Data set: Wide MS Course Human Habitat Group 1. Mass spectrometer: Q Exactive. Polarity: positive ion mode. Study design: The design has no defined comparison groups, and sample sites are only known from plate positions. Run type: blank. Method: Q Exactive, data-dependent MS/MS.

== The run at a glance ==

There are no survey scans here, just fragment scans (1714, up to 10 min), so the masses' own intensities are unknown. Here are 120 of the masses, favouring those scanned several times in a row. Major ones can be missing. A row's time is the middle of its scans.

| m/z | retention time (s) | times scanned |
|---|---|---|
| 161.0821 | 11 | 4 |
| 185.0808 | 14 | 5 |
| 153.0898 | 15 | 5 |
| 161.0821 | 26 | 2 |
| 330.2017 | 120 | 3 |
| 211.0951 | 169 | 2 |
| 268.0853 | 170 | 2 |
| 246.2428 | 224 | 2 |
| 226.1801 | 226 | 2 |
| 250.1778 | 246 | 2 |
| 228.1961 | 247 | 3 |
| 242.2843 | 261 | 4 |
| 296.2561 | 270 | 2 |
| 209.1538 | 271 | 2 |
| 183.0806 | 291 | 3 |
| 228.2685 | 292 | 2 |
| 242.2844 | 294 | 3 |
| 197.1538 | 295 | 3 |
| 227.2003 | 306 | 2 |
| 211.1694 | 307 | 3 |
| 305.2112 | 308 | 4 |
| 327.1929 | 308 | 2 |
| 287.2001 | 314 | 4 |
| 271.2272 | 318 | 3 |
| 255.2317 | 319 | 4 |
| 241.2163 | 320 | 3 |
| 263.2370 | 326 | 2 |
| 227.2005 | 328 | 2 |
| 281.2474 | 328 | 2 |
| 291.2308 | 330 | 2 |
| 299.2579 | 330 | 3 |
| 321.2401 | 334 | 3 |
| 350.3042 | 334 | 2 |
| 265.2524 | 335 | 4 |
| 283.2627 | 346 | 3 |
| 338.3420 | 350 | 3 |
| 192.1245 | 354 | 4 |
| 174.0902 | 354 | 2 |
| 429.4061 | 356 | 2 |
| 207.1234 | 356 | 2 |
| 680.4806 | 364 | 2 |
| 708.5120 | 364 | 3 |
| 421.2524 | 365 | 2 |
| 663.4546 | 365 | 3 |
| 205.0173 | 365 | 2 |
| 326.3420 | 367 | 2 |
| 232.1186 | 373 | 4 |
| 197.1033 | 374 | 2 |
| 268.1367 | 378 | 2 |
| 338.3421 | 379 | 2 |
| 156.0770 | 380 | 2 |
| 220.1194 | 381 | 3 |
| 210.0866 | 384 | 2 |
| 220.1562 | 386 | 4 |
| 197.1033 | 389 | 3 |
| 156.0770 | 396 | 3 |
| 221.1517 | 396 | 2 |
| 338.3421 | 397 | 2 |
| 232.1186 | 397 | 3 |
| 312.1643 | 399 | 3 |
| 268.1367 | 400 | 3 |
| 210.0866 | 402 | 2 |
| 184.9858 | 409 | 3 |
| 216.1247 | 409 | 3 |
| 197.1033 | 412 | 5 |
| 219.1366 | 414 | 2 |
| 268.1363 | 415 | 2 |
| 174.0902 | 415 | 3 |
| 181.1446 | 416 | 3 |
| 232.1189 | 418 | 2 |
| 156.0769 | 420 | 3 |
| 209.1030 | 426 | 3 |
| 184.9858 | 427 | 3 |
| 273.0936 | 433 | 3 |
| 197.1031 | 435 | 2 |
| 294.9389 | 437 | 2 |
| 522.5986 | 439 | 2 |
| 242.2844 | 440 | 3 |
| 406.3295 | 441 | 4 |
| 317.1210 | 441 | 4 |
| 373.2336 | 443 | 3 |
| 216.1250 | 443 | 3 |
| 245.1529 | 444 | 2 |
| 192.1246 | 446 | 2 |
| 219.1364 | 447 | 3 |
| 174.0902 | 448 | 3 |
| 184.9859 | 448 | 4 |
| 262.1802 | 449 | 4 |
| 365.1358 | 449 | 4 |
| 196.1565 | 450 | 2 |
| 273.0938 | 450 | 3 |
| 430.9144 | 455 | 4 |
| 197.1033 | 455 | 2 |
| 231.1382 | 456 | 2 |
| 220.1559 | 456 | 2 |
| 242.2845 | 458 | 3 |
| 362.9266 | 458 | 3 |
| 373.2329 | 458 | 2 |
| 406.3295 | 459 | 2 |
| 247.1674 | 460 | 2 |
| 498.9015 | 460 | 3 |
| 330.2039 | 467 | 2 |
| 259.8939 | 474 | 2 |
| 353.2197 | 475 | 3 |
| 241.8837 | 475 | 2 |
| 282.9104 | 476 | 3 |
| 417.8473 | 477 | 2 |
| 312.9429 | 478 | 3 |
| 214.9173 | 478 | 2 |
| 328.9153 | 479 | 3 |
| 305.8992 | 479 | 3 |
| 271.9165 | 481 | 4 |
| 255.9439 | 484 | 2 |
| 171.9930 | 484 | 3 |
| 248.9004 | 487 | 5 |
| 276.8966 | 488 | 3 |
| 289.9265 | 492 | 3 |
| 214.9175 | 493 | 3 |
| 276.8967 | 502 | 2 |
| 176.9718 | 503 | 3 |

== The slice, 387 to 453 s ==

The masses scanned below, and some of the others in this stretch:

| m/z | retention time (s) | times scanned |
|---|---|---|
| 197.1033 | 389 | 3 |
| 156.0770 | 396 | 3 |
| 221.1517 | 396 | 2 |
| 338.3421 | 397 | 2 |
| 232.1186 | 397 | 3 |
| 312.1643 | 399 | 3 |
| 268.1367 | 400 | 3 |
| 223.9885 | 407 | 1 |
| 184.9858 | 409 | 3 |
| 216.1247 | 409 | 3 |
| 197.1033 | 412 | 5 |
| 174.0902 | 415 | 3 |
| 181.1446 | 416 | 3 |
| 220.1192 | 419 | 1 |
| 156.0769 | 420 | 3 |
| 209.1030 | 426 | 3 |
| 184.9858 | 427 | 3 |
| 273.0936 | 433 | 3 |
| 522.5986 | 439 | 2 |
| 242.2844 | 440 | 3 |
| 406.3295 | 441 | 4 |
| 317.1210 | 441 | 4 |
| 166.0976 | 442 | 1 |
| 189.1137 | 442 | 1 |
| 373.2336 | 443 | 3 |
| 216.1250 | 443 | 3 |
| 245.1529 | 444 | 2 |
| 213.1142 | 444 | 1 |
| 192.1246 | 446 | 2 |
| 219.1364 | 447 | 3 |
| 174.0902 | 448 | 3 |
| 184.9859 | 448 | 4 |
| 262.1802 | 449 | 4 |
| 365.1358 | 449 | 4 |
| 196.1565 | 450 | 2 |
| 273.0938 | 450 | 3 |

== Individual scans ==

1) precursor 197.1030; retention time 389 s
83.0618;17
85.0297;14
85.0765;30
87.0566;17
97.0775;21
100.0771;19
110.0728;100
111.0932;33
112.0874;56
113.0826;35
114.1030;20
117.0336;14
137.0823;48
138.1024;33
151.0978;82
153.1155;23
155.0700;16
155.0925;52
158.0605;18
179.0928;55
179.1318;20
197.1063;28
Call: Likely formula C8H12N4O2 ([M+H]+, ion C8H13N4O2+).
Candidates for C8H12N4O2 [M+H]+, with the chance of each:
2-acetamido-3-(1H-imidazol-5-yl)propanamide, CC(=O)NC(Cc1cnc[nH]1)C(N)=O: 0.09
N-acetyl-2-amino-3-(1H-imidazol-5-yl)propanamide, CC(=O)NC(=O)C(N)Cc1cnc[nH]1: 0.06
CC(=N)NC(Cc1cnc[nH]1)C(=O)O (in silico): 0.03
not listed: 0.82
Fragment ions:
m/z 85.0297 C4H5O2+
m/z 85.0765 C4H9N2+
m/z 87.0566 C3H7N2O+
m/z 112.0874 C5H10N3+ loss of C3H3NO2
m/z 113.0826 C4H9N4+ loss of C4H4O2
m/z 114.1030 C5H12N3+ loss of C3HNO2
m/z 137.0823 C6H9N4+ loss of C2H4O2
m/z 138.1024 C7H12N3+ loss of CHNO2
m/z 151.0978 C7H11N4+ loss of CH2O2
m/z 155.0700 C6H9N3O2+•
m/z 155.0925 C6H11N4O+ loss of C2H2O
m/z 179.0928 C8H11N4O+ loss of H2O
m/z 197.1063 C8H13N4O2+ precursor

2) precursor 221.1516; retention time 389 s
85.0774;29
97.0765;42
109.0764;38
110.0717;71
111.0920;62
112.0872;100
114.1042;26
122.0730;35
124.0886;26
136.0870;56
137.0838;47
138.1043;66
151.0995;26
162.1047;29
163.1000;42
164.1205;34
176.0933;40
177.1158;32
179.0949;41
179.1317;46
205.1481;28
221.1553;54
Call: Precursor loses C2H7N to 176.0933. Low-mass fragments fit 136.0870 C7H10N3+, 112.0872 C5H10N3+, 110.0717 C5H8N3+. No formula scored well. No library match.

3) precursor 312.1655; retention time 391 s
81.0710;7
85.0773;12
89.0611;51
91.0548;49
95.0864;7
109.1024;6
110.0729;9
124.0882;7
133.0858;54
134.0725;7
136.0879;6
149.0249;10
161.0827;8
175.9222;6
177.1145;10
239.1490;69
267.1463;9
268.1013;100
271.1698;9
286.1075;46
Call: Low-mass fragments fit 161.0827 C8H9N4+, 95.0864 C7H11+, 91.0548 C7H7+. No formula scored well. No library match.

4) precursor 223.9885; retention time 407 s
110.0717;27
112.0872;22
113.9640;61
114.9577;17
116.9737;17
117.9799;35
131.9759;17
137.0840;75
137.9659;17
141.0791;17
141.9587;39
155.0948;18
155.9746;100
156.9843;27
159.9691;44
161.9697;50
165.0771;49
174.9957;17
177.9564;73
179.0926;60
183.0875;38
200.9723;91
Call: Likely inorganic or metal-containing ion. A better scan would help confirm this.

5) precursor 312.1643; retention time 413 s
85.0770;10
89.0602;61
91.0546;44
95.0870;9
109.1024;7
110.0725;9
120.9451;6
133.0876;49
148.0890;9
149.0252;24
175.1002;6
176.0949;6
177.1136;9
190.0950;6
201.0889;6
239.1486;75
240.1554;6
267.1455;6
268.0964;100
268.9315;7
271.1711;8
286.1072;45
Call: Low-mass fragments fit 91.0546 C7H7+, 89.0602 C4H9O2+, 85.0770 C4H9N2+. No formula scored well. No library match.

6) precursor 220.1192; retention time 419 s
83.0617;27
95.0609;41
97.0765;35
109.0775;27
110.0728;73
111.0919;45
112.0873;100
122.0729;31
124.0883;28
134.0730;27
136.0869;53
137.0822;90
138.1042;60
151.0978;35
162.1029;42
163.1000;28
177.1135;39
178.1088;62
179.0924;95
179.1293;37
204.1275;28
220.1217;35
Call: Tentative composition C10H14N5O+.
Fragment ions:
m/z 95.0609 C5H7N2+
m/z 97.0765 C5H9N2+
m/z 111.0919 C6H11N2+
m/z 112.0873 C5H10N3+
m/z 136.0869 C7H10N3+ loss of C3H4N2O
m/z 137.0822 C6H9N4+ loss of C4H5NO
m/z 151.0978 C7H11N4+ loss of C3H3NO
m/z 162.1029 C9H12N3+ loss of CH2N2O
m/z 178.1088 C8H12N5+ loss of C2H2O
m/z 179.0924 C8H11N4O+ loss of C2H3N
m/z 220.1217 C10H14N5O+ precursor

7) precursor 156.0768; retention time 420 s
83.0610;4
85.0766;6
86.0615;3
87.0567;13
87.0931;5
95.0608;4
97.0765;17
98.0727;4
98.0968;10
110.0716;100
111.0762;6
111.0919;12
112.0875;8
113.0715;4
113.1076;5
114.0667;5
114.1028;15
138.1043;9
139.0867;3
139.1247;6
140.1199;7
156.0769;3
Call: Tentatively histidine, NC(Cc1c[nH]cn1)C(=O)O (C6H9N3O2, [M+H]+).
Candidates for C6H9N3O2 [M+H]+, with the chance of each:
histidine, NC(Cc1c[nH]cn1)C(=O)O: 0.54
not listed: 0.46
Fragment ions:
m/z 85.0766 C4H9N2+ loss of C2HNO2
m/z 97.0765 C5H9N2+ loss of CHNO2
m/z 110.0716 C5H8N3+ loss of CH2O2
m/z 112.0875 C5H10N3+ loss of CO2
m/z 114.0667 C4H8N3O+ loss of C2H2O
m/z 156.0769 C6H10N3O2+ precursor

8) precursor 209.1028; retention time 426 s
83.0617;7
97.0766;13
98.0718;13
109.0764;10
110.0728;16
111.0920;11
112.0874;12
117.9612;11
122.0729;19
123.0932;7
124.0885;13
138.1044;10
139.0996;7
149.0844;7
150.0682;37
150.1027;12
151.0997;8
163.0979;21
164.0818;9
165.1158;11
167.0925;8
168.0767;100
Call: Tentative composition C9H13N4O2+.
Fragment ions:
m/z 97.0766 C5H9N2+
m/z 98.0718 C4H8N3+
m/z 109.0764 C6H9N2+
m/z 111.0920 C6H11N2+ loss of C3H2N2O2
m/z 112.0874 C5H10N3+ loss of C4H3NO2
m/z 150.1027 C8H12N3+ loss of CHNO2
m/z 163.0979 C8H11N4+ loss of CH2O2
m/z 164.0818 C8H10N3O+ loss of CH3NO
m/z 167.0925 C7H11N4O+ loss of C2H2O
m/z 168.0767 C7H10N3O2+ loss of C2H3N

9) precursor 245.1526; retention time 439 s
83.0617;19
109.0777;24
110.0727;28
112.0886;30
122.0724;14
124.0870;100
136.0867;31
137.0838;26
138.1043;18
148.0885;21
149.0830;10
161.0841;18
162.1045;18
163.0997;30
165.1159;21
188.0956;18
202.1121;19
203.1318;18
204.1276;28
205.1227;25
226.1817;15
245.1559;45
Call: Low-mass fragments fit 136.0867 C7H10N3+, 124.0870 C6H10N3+. No formula scored well. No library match.

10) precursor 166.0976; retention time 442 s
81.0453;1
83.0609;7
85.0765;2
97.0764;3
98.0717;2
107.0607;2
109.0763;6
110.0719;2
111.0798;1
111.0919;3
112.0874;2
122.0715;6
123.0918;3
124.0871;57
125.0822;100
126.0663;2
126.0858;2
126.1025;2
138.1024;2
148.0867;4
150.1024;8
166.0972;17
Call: Ion formula C8H12N3O+; adduct and structure open. A better scan would help confirm this.

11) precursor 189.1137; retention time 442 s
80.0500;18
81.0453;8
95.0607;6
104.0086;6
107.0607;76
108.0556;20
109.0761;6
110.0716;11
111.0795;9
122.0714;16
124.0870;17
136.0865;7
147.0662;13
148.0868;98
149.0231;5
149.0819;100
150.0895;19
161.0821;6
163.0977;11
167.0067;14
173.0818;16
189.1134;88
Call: Tentative composition C10H13N4+.
Fragment ions:
m/z 80.0500 C5H6N+
m/z 81.0453 C4H5N2+
m/z 95.0607 C5H7N2+ loss of C5H6N2
m/z 107.0607 C6H7N2+ loss of C4H6N2
m/z 108.0556 C5H6N3+ loss of C5H7N
m/z 109.0761 C6H9N2+ loss of C4H4N2
m/z 110.0716 C5H8N3+ loss of C5H5N
m/z 122.0714 C6H8N3+ loss of C4H5N
m/z 124.0870 C6H10N3+ loss of C4H3N
m/z 136.0865 C7H10N3+ loss of C3H3N
m/z 147.0662 C7H7N4+ loss of C3H6
m/z 148.0868 C8H10N3+ loss of C2H3N
m/z 149.0819 C7H9N4+ loss of C3H4
m/z 161.0821 C8H9N4+ loss of C2H4
m/z 163.0977 C8H11N4+ loss of C2H2
m/z 173.0818 C9H9N4+ loss of CH4
m/z 189.1134 C10H13N4+ precursor

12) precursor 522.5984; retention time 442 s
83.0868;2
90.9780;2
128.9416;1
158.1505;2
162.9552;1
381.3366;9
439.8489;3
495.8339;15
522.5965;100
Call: Likely inorganic or metal-containing ion.

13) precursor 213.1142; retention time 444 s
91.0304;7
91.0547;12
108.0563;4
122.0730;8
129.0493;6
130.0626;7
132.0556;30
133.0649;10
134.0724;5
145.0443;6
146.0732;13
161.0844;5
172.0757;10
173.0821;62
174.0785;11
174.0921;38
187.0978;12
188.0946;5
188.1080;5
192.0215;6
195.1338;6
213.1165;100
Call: Low-mass fragments fit 132.0556 C7H6N3+, 91.0547 C7H7+. No formula scored well. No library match.

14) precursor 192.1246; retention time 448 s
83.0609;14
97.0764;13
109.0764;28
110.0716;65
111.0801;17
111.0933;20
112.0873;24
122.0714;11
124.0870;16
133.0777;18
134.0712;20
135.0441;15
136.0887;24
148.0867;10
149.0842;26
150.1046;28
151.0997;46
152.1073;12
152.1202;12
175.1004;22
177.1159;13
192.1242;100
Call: Ion formula C9H14N5+; adduct and structure open. Another ion of the same compound would help confirm this.

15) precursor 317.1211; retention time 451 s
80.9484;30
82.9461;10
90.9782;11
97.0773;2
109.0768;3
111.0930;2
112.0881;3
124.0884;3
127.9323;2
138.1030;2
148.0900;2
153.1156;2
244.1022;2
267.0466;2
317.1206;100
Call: Low-mass fragments fit 138.1030 C7H12N3+, 109.0768 C6H9N2+. No formula scored well. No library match.

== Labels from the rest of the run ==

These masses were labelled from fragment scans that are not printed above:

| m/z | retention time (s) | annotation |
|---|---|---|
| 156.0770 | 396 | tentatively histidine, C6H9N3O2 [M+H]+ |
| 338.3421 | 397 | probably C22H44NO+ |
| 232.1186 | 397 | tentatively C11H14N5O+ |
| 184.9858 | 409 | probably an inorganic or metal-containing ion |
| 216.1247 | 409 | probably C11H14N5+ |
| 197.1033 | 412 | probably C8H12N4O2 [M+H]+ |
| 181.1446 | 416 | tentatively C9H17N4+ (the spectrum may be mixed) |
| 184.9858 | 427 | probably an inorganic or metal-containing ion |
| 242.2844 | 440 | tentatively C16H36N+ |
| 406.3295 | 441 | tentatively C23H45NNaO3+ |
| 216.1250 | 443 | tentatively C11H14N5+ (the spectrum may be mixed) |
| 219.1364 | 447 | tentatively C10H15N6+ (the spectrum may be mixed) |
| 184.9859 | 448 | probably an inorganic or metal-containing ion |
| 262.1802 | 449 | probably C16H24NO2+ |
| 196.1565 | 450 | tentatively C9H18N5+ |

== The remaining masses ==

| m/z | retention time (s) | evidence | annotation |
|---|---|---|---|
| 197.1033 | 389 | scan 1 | probably C8H12N4O2 [M+H]+ |
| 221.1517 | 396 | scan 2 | no label |
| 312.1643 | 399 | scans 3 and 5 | no label |
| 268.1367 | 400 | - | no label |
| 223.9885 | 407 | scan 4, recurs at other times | probably an inorganic or metal-containing ion (perhaps background, or a peak's tail) |
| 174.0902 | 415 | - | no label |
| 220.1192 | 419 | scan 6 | tentatively C10H14N5O+ |
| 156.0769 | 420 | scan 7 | tentatively histidine, C6H9N3O2 [M+H]+ |
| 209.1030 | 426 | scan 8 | tentatively C9H13N4O2+ |
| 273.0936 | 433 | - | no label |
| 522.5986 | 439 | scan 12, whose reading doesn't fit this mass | no label |
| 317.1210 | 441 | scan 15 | no label |
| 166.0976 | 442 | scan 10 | probably C8H12N3O+ |
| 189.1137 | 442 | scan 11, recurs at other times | tentatively C10H13N4+ (perhaps background, or a peak's tail) |
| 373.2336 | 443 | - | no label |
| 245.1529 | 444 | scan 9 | no label |
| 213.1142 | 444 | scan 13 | no label |
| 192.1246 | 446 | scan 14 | probably C9H14N5+ |
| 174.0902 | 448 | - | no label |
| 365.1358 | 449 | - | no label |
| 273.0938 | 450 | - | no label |